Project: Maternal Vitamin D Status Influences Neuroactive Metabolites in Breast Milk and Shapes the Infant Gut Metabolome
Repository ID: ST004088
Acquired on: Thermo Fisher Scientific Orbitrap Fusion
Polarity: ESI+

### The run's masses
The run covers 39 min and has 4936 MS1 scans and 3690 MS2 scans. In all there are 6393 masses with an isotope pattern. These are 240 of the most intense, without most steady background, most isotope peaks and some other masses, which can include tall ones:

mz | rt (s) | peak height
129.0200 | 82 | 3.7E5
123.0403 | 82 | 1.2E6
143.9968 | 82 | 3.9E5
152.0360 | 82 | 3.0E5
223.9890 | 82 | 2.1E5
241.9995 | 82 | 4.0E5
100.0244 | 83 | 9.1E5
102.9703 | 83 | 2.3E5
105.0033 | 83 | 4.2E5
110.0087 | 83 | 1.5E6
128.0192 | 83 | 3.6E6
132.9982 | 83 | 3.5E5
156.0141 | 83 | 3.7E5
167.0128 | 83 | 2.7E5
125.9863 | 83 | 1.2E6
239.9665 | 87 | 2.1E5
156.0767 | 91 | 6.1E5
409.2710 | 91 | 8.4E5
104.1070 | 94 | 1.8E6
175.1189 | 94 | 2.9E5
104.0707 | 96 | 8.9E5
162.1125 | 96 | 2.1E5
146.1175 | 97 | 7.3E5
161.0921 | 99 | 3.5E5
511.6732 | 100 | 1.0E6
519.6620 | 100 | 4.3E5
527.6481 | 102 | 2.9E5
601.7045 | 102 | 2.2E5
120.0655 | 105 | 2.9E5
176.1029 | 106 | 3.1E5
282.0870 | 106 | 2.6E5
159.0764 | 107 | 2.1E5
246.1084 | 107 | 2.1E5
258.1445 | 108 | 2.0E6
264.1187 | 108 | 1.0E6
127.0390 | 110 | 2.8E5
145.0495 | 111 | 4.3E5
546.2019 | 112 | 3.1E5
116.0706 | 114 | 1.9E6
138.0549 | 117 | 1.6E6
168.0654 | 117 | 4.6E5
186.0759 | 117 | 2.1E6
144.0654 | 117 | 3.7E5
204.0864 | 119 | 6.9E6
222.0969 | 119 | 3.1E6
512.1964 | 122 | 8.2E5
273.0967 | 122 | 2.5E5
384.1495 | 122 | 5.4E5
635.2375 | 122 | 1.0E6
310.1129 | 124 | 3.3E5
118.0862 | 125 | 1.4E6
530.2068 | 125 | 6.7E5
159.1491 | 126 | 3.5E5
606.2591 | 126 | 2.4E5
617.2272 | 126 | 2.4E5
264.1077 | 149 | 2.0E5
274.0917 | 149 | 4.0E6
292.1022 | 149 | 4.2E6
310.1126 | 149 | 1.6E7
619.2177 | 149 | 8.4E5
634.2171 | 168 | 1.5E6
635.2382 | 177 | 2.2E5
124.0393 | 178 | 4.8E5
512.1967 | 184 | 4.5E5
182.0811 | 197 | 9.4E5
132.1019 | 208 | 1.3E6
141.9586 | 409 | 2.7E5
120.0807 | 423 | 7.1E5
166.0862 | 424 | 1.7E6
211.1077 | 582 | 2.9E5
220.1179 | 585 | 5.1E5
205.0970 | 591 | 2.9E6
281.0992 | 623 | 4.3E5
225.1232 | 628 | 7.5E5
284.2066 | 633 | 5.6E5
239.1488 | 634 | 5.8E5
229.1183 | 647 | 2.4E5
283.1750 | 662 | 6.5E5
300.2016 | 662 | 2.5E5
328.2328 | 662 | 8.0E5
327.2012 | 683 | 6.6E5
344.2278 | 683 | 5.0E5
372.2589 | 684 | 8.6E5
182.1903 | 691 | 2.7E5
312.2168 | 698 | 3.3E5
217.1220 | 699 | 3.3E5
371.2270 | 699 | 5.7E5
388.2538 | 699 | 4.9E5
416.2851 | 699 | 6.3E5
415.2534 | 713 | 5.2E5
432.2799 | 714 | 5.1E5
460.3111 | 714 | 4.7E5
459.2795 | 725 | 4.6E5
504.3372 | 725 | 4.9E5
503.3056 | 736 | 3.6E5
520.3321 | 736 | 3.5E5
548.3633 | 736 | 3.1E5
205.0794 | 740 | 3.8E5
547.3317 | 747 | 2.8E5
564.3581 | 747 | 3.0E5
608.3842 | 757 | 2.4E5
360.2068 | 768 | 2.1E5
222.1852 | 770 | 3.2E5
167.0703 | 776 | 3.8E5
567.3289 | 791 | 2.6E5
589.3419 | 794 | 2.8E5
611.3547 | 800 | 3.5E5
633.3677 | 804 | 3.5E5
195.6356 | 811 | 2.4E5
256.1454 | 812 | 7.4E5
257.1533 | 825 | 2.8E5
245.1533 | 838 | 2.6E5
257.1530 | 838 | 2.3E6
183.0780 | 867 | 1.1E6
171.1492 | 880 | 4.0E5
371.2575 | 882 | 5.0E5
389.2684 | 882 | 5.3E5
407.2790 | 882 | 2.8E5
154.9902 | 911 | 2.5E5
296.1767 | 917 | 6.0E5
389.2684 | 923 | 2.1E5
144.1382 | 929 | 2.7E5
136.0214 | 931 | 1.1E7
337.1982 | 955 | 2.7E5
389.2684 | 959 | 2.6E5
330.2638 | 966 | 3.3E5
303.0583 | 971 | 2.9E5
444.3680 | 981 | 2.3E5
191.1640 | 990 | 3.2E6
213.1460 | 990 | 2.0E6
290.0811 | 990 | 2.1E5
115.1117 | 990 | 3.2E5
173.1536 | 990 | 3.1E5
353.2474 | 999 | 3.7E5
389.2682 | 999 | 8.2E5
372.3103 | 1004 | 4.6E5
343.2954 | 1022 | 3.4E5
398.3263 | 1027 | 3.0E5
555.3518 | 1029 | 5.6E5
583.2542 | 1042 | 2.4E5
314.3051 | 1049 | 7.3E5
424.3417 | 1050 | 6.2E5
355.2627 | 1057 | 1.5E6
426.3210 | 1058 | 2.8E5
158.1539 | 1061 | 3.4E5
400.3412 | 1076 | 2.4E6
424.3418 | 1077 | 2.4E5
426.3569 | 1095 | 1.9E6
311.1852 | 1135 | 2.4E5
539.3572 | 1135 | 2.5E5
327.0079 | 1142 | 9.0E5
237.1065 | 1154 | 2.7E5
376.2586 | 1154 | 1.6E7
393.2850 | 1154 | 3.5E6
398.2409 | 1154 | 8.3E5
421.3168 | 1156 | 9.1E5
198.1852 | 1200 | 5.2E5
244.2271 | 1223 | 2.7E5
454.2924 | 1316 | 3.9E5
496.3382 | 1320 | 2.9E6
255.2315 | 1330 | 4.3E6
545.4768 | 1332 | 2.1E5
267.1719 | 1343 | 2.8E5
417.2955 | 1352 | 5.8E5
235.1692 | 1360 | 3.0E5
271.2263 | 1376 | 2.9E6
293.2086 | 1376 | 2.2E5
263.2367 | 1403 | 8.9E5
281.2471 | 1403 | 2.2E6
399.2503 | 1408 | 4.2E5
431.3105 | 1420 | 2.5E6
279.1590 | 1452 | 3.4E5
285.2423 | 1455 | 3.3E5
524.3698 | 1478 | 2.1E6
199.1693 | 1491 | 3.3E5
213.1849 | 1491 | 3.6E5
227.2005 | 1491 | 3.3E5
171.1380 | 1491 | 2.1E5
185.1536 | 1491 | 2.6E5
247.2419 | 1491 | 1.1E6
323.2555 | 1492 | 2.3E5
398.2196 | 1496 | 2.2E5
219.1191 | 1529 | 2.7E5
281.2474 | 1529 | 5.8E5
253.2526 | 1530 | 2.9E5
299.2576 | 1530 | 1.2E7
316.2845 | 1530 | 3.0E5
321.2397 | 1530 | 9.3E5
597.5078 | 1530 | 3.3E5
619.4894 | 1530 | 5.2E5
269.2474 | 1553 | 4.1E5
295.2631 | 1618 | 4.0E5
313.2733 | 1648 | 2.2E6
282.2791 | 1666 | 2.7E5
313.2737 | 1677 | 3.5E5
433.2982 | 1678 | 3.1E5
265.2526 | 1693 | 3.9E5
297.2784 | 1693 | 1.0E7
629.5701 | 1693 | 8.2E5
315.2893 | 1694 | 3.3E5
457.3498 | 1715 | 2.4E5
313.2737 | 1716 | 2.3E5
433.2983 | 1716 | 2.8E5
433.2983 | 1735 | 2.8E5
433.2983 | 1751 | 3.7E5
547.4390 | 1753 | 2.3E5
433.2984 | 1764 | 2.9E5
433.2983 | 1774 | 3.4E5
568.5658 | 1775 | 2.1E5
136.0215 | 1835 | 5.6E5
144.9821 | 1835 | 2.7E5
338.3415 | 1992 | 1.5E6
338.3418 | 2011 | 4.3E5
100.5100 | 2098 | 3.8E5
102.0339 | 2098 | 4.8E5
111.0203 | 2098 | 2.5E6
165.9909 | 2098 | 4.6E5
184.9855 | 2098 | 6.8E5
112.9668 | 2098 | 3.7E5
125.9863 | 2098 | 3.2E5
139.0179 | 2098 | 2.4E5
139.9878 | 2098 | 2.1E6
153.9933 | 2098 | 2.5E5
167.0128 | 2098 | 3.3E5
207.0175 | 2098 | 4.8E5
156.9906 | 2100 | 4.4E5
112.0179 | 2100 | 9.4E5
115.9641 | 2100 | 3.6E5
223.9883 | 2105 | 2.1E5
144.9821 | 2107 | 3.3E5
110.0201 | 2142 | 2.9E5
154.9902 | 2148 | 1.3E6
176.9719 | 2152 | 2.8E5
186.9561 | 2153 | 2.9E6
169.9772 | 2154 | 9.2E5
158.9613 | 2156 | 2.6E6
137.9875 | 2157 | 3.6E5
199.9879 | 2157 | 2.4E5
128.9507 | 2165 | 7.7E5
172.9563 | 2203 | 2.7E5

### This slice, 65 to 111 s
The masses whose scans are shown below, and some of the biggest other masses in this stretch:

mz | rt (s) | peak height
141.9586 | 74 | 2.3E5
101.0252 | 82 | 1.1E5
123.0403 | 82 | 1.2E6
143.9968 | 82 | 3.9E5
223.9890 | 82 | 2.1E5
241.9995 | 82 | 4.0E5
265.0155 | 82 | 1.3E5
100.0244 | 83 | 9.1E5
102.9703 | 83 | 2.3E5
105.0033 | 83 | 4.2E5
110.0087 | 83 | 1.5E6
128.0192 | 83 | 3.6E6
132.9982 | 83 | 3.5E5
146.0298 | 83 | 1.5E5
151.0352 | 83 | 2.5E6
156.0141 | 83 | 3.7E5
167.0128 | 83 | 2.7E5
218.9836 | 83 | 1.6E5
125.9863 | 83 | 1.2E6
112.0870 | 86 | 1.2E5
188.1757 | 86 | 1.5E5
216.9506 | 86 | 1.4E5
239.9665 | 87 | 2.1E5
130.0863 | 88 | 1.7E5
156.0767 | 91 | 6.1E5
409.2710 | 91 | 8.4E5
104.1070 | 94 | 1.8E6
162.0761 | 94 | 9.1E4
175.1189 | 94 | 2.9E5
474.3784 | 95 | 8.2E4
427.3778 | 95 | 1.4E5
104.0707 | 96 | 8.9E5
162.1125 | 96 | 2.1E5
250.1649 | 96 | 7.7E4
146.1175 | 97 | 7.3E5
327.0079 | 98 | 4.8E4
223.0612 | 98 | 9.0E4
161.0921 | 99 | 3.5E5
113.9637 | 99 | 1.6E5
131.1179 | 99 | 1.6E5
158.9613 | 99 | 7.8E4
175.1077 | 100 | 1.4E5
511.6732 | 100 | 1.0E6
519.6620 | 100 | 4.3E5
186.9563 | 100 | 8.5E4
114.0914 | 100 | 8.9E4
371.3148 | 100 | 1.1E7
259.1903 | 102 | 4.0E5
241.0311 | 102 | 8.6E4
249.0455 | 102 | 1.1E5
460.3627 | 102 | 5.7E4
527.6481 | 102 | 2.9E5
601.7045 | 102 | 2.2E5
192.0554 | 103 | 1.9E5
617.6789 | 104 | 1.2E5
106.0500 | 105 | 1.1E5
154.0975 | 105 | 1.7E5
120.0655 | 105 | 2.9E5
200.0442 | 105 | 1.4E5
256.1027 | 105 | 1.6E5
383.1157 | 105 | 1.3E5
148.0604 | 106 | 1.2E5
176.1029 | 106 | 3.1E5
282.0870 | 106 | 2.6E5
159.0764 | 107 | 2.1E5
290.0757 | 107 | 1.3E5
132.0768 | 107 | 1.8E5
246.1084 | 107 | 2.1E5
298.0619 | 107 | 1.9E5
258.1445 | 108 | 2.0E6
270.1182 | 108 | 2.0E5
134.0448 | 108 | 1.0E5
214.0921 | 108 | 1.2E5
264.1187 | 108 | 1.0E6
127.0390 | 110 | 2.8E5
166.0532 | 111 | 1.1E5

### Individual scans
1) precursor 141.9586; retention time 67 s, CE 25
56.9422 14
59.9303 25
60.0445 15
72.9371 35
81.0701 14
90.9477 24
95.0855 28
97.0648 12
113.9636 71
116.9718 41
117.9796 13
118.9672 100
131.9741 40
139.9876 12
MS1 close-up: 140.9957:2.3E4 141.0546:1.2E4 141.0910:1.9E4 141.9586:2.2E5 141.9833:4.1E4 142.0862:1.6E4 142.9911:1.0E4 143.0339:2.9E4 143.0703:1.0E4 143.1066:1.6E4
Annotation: Likely inorganic or metal-containing ion. Estimated probability 0.80.

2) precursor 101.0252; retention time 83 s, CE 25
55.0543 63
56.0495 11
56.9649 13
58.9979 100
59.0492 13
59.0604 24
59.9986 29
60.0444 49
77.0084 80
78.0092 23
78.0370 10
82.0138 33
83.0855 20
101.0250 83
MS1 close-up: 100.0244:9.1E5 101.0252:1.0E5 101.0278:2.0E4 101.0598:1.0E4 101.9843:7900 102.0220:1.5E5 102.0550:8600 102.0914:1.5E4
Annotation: No annotation.

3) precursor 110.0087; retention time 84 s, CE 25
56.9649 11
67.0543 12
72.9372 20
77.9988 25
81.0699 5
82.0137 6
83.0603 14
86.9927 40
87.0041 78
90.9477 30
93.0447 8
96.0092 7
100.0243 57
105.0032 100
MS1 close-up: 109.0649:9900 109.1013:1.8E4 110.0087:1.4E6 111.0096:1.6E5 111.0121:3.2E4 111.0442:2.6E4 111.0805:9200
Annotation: Likely magnesium adduct ion: MgC3H4NO2+. Estimated probability 0.83.

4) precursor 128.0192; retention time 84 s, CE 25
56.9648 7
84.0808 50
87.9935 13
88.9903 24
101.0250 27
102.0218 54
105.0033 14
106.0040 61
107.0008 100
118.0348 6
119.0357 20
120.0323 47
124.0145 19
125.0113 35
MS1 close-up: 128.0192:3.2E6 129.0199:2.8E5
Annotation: Unassigned.

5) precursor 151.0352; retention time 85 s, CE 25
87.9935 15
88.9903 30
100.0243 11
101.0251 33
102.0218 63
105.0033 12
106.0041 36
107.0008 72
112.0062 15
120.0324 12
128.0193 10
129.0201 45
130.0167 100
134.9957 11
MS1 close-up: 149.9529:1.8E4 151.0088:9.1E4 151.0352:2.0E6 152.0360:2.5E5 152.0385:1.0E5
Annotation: Likely magnesium adduct ion: MgC5H7N2O2+. This scan alone may not settle the call. Estimated probability 0.77.

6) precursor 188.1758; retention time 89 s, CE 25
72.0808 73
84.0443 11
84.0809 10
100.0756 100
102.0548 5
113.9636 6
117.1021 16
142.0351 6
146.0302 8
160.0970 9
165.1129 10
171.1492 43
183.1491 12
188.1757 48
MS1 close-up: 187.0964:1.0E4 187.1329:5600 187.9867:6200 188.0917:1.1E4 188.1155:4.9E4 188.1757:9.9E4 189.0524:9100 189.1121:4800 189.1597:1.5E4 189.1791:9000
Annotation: Likely N1-Acetylspermidine, CC(=O)NCCCNCCCCN (C9H21N3O, [M+H]+). Estimated probability 0.82. Likely class: Carboximidic acids and derivatives.
Peak formulas, by exact mass: m/z 72.0808 C4H10N+ (*CCCCN); m/z 84.0443 C4H6NO+; m/z 84.0809 C5H10N+; m/z 100.0756 C5H10NO+ (*CCCNC(C)=O); m/z 117.1021 C5H13N2O+ (*NCCCNC(C)=O); m/z 171.1492 C9H19N2O+ (loss of NH3); m/z 188.1757 C9H22N3O+ (precursor)
Structure candidates for C9H21N3O [M+H]+, most likely first: 82% N1-Acetylspermidine, CC(=O)NCCCNCCCCN; 18% none of these

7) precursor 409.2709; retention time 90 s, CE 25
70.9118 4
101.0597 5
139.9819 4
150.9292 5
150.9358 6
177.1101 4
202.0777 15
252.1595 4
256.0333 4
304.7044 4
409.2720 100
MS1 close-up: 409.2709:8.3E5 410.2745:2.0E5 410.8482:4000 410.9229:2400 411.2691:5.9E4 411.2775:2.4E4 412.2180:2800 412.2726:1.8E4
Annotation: Composition C22H42KO4+; not identified further. This ion alone may not settle the call.

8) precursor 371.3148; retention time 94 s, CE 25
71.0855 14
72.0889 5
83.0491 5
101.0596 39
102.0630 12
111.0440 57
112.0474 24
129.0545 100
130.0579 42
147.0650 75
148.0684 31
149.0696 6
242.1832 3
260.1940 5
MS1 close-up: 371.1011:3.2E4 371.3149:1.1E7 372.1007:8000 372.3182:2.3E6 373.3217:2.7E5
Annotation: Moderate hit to Di(2-ethylhexyl) adipate, CCCCC(CC)COC(=O)CCCCC(=O)OCC(CC)CCCC; C22H42O4 as [M+H]+. The formula is firmer than the structure. (Lipids and lipid-like molecules > Fatty Acyls).
Peak formulas, by exact mass: m/z 71.0855 C5H11+; m/z 83.0491 C5H7O+; m/z 101.0596 C5H9O2+; m/z 111.0440 C6H7O2+; m/z 129.0545 C6H9O3+; m/z 147.0650 C6H11O4+

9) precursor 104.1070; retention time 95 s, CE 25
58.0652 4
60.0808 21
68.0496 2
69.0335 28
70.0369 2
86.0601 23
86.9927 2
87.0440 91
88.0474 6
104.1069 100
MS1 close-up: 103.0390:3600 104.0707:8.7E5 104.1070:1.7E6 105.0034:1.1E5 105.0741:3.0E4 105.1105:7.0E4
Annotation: Composition C5H14NO+; not identified further. Some main peaks are unassigned, so the spectrum may be mixed.

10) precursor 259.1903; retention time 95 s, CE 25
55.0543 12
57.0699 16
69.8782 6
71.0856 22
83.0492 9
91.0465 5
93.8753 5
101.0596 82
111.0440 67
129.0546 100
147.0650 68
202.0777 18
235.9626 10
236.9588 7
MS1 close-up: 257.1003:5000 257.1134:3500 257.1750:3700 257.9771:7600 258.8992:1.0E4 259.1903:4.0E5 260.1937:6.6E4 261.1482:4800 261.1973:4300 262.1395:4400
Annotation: Likely Mono(2-ethylhexyl) adipate, CCCCC(CC)COC(=O)CCCCC(=O)O or a close isomer (C14H26O4, [M+H]+). Estimated probability 0.82. Likely class: Fatty Acyls.
Peak formulas, by exact mass: m/z 55.0543 C4H7+; m/z 57.0699 C4H9+; m/z 71.0856 C5H11+; m/z 83.0492 C5H7O+; m/z 101.0596 C5H9O2+; m/z 111.0440 C6H7O2+; m/z 129.0546 C6H9O3+; m/z 147.0650 C6H11O4+
Structure candidates for C14H26O4 [M+H]+, most likely first: 20% Mono(2-ethylhexyl) adipate, CCCCC(CC)COC(=O)CCCCC(=O)O; 4% Diisobutyl adipate, CC(C)COC(=O)CCCCC(=O)OCC(C)C; 76% none of these

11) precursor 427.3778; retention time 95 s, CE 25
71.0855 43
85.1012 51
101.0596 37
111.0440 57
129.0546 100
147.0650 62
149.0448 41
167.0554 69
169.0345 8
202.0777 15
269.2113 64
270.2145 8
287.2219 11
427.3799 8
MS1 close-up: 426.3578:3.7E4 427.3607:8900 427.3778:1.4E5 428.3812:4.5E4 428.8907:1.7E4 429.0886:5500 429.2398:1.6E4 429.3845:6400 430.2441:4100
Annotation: C26H51O4+; most likely C26H50O4 as [M+H]+. No structure assigned. Estimated probability 0.99. Likely class: Fatty Acyls.
Peak formulas, by exact mass: m/z 71.0855 C5H11+; m/z 85.1012 C6H13+; m/z 101.0596 C5H9O2+; m/z 111.0440 C6H7O2+; m/z 129.0546 C6H9O3+; m/z 147.0650 C6H11O4+; m/z 269.2113 C16H29O3+; m/z 287.2219 C16H31O4+; m/z 427.3799 C26H51O4+ (precursor)
Structure candidates for C26H50O4 [M+H]+, most likely first: 21% bis(8-methylnonyl) hexanedioate, CC(C)CCCCCCCOC(=O)CCCCC(=O)OCCCCCCCC(C)C; 5% didecyl hexanedioate, CCCCCCCCCCOC(=O)CCCCC(=O)OCCCCCCCCCC; 4% CC(C)CCCC(C)CCOC(=O)CCCCC(=O)OCCC(C)CCCC(C)C (in silico); 4% bis(5-methyl-2-propan-2-ylhexyl) hexanedioate, CC(C)CCC(COC(=O)CCCCC(=O)OCC(CCC(C)C)C(C)C)C(C)C; 4% bis(2-ethyloctyl) hexanedioate, CCCCCCC(CC)COC(=O)CCCCC(=O)OCC(CC)CCCCCC; 62% none of these

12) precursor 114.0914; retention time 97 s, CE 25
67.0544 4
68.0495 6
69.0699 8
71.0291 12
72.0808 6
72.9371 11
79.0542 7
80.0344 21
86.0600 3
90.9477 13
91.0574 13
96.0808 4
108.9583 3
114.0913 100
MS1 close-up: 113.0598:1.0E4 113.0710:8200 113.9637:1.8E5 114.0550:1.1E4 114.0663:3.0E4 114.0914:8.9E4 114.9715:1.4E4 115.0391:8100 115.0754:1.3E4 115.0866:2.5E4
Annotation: Ion formula probably C6H12NO+. The spectrum may be mixed.

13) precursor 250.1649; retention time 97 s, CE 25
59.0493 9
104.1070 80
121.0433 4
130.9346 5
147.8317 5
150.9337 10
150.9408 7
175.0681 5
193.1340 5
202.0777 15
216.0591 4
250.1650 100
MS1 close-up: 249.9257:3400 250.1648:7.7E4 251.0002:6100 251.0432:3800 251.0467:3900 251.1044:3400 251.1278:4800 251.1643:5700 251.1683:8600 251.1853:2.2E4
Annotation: Tentative formulas, best first: C11H24NO5+ 0.22. Precursor loses C6H10O4 to 104.1070. By mass alone: 104.1070 C5H14NO+, 59.0493 C3H7O+. Often a marker: 104.1070 (choline); isomers are possible.

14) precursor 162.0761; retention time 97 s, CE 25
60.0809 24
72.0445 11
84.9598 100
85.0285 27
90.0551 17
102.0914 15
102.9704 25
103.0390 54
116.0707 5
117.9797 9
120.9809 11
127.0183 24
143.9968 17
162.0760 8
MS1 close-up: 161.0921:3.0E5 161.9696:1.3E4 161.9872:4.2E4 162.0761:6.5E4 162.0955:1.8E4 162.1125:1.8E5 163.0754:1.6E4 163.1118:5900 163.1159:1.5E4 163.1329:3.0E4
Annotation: Composition C6H12NO4+; not identified further. The spectrum may be mixed.

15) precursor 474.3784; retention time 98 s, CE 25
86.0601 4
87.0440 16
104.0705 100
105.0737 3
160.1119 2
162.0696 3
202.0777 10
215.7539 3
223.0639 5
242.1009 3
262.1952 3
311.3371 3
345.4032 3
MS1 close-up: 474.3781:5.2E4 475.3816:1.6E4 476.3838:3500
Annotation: Tentative formulas, best first: C26H52NO6+ 0.62. If C26H52NO6+: fragment formulas: 104.0705 C4H10NO2+, 87.0440 C4H7O2+.

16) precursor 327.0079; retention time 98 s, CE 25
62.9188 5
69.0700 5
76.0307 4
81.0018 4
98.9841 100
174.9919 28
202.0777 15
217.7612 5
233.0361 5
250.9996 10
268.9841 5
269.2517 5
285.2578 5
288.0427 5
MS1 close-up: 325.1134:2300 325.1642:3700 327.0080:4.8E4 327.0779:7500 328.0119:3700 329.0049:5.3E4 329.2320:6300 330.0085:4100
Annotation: Ion formula probably C9H19Cl3O4P+. The call may need more than this one scan. Estimated probability 0.80.
Peak formulas, by exact mass: m/z 69.0700 C5H9+

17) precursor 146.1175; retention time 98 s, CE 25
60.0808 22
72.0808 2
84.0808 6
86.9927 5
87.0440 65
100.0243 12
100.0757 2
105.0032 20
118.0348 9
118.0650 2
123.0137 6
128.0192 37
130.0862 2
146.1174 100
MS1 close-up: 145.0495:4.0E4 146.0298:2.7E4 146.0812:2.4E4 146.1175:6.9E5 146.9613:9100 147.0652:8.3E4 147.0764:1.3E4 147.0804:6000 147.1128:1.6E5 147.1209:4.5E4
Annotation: Composition C7H16NO2+; not identified further. Estimated probability 1.00.
Peak formulas, by exact mass: m/z 60.0808 C3H10N+ (loss of C4H6O2); m/z 84.0808 C5H10N+ (loss of C2H6O2); m/z 87.0440 C4H7O2+ (loss of C3H9N); m/z 146.1174 C7H16NO2+ (precursor)
Structure candidates for C7H16NO2 [M]+, most likely first: 36% Acetylcholine, CC(=O)OCC[N+](C)(C)C; 3% 1-acetyloxyethyl(trimethyl)azanium, CC(=O)OC(C)[N+](C)(C)C; 3% 2-formyloxypropyl(trimethyl)azanium, CC(C[N+](C)(C)C)OC=O; 3% Deoxycarnitine, C[N+](C)(C)CCCC(=O)O; 55% none of these

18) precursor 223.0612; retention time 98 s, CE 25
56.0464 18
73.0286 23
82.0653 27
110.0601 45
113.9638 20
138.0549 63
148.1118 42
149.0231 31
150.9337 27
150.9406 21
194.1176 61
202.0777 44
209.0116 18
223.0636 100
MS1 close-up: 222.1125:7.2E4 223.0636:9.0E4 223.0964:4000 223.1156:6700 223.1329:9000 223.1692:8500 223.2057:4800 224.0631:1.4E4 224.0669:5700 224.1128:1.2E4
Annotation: By mass alone: 73.0286 C3H5O2+.

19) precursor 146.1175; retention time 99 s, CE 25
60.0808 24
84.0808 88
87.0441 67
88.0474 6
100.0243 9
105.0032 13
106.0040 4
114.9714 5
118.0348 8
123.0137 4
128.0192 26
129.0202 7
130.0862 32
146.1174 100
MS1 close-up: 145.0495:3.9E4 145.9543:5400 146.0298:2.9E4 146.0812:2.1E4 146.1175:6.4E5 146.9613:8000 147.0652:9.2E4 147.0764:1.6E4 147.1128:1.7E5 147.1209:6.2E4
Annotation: Composition C7H16NO2+; not identified further. Estimated probability 1.00.
Peak formulas, by exact mass: m/z 60.0808 C3H10N+ (loss of C4H6O2); m/z 84.0808 C5H10N+ (loss of C2H6O2); m/z 87.0441 C4H7O2+ (loss of C3H9N); m/z 130.0862 C6H12NO2+ (loss of CH4); m/z 146.1174 C7H16NO2+ (precursor)
Structure candidates for C7H16NO2 [M]+, most likely first: 15% Acetylcholine, CC(=O)OCC[N+](C)(C)C; 6% 1-acetyloxyethyl(trimethyl)azanium, CC(=O)OC(C)[N+](C)(C)C; 5% Deoxycarnitine, C[N+](C)(C)CCCC(=O)O; 74% none of these

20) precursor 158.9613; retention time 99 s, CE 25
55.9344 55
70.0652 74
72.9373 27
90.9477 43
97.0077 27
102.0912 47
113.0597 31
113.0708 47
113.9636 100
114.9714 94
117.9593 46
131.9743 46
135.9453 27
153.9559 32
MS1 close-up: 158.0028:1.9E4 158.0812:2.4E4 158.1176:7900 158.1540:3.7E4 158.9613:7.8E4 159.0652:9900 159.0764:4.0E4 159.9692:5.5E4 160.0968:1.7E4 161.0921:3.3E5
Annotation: Likely salt cluster ion. Estimated probability 0.80.

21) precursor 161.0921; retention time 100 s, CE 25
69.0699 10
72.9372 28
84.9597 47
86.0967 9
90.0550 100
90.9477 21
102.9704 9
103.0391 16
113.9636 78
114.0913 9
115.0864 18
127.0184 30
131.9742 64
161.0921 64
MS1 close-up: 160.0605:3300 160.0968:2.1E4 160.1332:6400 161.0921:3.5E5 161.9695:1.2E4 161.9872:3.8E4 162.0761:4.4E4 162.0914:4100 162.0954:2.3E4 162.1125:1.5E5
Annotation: C6H13N2O3+; most likely C6H12N2O3 as [M+H]+. No structure assigned. Some main peaks are unassigned, so the spectrum may be mixed.

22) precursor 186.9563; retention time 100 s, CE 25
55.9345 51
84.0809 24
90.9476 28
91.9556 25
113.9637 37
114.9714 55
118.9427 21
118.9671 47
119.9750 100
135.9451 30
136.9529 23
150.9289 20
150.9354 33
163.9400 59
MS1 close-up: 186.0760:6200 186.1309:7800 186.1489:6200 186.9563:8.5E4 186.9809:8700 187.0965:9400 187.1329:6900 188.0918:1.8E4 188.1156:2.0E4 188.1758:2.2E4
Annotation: Likely inorganic or metal-containing ion. Estimated probability 0.80.

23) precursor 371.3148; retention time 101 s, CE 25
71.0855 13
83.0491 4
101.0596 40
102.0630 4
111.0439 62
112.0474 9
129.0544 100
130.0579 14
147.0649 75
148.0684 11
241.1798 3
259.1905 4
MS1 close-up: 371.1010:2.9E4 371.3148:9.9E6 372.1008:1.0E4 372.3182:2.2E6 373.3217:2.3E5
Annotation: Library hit: Di(2-ethylhexyl) adipate; C22H42O4; [M+H]+; CCCCC(CC)COC(=O)CCCCC(=O)OCC(CC)CCCC.
Peak formulas, by exact mass: m/z 71.0855 C5H11+; m/z 83.0491 C5H7O+; m/z 101.0596 C5H9O2+; m/z 111.0439 C6H7O2+; m/z 129.0544 C6H9O3+; m/z 147.0649 C6H11O4+; m/z 241.1798 C14H25O3+ (*C(=O)CCCCC(=O)OCC(CC)CCCC); m/z 259.1905 C14H27O4+ (*OC(=O)CCCCC(=O)OCC(CC)CCCC)

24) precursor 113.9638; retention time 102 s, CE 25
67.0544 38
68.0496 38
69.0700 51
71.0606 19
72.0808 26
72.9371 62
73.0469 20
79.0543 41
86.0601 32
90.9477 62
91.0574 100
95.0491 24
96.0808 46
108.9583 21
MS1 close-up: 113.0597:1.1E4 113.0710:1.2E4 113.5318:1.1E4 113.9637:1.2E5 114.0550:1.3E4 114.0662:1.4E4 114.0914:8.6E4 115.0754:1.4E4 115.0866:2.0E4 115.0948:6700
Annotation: Unassigned. The spectrum may be mixed.

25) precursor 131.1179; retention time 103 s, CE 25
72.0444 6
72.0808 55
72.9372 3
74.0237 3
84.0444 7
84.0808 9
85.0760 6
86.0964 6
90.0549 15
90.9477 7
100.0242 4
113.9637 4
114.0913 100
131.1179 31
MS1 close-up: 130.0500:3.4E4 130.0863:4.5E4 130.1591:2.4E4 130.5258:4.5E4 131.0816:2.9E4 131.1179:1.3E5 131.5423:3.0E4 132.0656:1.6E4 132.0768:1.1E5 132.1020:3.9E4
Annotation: Neutral formula C6H14N2O ([M+H]+); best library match N-acetylputrescine, SMILES CC(=O)NCCCCN. Class: Organic acids and derivatives > Carboximidic acids and derivatives.
Peak formulas, by exact mass: m/z 72.0444 C3H6NO+ (loss of C3H9N); m/z 72.0808 C4H10N+ (*CCCCN); m/z 84.0808 C5H10N+ (loss of CH5NO); m/z 86.0964 C5H12N+ (loss of CH3NO); m/z 114.0913 C6H12NO+ (loss of NH3); m/z 131.1179 C6H15N2O+ (precursor)

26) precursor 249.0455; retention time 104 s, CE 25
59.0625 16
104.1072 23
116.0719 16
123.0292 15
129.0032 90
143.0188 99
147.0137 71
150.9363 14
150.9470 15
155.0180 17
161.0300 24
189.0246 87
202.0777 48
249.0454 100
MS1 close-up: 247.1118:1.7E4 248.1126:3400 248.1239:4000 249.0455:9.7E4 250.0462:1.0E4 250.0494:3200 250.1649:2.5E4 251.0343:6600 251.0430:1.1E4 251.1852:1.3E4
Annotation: Precursor loses C2H4O2 to 189.0246.

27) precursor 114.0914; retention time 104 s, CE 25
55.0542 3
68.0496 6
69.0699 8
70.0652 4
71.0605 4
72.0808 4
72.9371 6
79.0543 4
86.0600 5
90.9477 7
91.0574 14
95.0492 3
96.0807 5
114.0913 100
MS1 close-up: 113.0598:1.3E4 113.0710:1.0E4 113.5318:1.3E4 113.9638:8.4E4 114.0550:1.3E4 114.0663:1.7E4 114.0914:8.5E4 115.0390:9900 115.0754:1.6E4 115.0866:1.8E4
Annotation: C6H12NO+; most likely C6H11NO as [M+H]+. No structure assigned. The spectrum may be mixed.

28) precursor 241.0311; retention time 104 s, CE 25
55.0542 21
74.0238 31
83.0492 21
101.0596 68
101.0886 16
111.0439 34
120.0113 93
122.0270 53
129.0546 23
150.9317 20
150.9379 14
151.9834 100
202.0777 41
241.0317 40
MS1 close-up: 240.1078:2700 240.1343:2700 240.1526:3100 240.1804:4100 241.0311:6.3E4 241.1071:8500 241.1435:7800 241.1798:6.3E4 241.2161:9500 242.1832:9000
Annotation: Tentatively Cystine, NC(CSSCC(N)C(=O)O)C(=O)O (C6H12N2O4S2, [M+H]+). Estimated probability 0.64. Likely class: Carboxylic acids and derivatives. The spectrum may be mixed.
Peak formulas, by exact mass: m/z 55.0542 C4H7+; m/z 74.0238 C2H4NO2+; m/z 83.0492 C5H7O+; m/z 101.0596 C5H9O2+; m/z 111.0439 C6H7O2+; m/z 120.0113 C3H6NO2S+; m/z 122.0270 C3H8NO2S+; m/z 129.0546 C6H9O3+; m/z 151.9834 C3H6NO2S2+ (loss of C3H7NO2); m/z 241.0317 C6H13N2O4S2+ (precursor)
Structure candidates for C6H12N2O4S2 [M+H]+, most likely first: 64% Cystine, NC(CSSCC(N)C(=O)O)C(=O)O; 36% none of these

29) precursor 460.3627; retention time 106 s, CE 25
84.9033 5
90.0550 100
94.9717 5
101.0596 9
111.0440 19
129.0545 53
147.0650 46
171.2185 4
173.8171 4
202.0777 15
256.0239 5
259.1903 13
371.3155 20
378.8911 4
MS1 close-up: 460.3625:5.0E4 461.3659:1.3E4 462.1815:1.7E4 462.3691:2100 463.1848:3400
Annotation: Tentative formulas, best first: C25H50NO6+ 0.89. If C25H50NO6+: assigned product ions: 371.3155 C22H43O4+, 259.1903 C14H27O4+, 147.0650 C6H11O4+, 129.0545 C6H9O3+, 111.0440 C6H7O2+, 101.0596 C5H9O2+.

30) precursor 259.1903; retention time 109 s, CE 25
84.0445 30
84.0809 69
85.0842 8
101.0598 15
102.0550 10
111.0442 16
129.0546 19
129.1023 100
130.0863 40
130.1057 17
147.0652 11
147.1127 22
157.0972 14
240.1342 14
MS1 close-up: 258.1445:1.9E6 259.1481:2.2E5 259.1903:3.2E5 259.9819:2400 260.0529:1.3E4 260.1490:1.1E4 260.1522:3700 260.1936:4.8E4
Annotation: By mass alone: 147.0652 C6H11O4+, 129.0546 C6H9O3+, 101.0598 C5H9O2+, 84.0809 C5H10N+. Often a marker: 84.0809 (lysine or pipecolate immonium); isomers are possible.

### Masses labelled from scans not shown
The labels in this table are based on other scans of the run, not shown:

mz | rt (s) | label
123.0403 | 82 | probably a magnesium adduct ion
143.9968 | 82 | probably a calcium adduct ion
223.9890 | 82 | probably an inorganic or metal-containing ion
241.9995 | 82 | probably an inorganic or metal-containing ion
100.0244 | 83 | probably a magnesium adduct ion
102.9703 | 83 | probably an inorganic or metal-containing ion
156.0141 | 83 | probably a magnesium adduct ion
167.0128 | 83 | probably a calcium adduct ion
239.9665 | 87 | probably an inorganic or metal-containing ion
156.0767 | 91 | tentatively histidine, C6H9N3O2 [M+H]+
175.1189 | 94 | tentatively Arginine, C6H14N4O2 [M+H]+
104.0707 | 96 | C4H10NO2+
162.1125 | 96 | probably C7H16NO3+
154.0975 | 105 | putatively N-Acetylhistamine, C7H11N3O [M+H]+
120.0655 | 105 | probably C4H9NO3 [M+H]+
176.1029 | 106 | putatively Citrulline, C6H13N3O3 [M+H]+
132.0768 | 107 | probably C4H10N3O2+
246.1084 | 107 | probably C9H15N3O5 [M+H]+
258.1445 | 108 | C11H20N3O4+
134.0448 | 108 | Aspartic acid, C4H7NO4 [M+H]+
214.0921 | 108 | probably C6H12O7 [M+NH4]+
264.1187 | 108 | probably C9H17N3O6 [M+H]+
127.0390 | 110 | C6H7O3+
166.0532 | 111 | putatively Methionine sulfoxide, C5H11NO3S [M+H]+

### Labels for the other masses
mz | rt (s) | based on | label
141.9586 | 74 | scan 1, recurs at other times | probably an inorganic or metal-containing ion (perhaps background, or a peak's tail)
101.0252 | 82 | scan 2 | unknown
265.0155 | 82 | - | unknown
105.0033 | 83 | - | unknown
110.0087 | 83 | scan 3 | probably a magnesium adduct ion
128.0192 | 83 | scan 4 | unknown
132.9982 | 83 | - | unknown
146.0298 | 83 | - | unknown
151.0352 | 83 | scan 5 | probably a magnesium adduct ion
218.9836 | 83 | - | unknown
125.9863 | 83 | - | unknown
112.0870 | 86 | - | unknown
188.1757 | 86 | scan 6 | likely N1-Acetylspermidine, C9H21N3O [M+H]+
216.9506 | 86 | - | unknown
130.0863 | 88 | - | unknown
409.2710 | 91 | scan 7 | probably C22H42KO4+
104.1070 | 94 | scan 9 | probably C5H14NO+ (the spectrum may be mixed)
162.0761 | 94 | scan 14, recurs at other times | probably C6H12NO4+ (the spectrum may be mixed) (perhaps background, or a peak's tail)
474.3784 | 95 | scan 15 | unknown
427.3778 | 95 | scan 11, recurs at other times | probably C26H50O4 [M+H]+ (perhaps background, or a peak's tail)
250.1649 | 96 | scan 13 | unknown
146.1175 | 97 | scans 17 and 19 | C7H16NO2+
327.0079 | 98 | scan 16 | tentatively C9H19Cl3O4P+
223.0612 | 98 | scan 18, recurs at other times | unknown (perhaps background, or a peak's tail)
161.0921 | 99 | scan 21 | probably C6H12N2O3 [M+H]+ (the spectrum may be mixed)
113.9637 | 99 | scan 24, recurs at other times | unknown (perhaps background, or a peak's tail)
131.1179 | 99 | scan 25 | putatively N-acetylputrescine, C6H14N2O [M+H]+
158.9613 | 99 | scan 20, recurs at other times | probably a salt cluster ion (perhaps background, or a peak's tail)
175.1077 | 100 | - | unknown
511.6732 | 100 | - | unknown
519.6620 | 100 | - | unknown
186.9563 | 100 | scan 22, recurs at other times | probably an inorganic or metal-containing ion (perhaps background, or a peak's tail)
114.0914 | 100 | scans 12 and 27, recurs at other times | probably C6H11NO [M+H]+ (the spectrum may be mixed) (perhaps background, or a peak's tail)
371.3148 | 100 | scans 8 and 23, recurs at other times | putatively Di(2-ethylhexyl) adipate, C22H42O4 [M+H]+, usually a lab contaminant (perhaps background, or a peak's tail)
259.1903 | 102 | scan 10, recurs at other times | likely Mono(2-ethylhexyl) adipate or an isomer, C14H26O4 [M+H]+, usually a lab contaminant (perhaps background, or a peak's tail)
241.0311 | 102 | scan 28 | tentatively Cystine, C6H12N2O4S2 [M+H]+ (the spectrum may be mixed)
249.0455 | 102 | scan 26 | unknown
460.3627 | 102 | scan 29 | unknown
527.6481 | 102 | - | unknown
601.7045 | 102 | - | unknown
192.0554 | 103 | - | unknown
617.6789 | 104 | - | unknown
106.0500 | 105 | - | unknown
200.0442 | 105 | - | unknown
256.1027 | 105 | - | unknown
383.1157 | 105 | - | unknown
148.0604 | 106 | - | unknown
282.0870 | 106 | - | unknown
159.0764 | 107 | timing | probably [M+H-NH3]+ of the molecule that gives 176.1029 (putatively Citrulline)
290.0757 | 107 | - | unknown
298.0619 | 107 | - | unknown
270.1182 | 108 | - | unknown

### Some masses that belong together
- At 106 s, 2 masses probably come from one molecule, putatively Citrulline (C6H13N3O3): 176.1029 [M+H]+ and 159.0764 [M+H-NH3]+.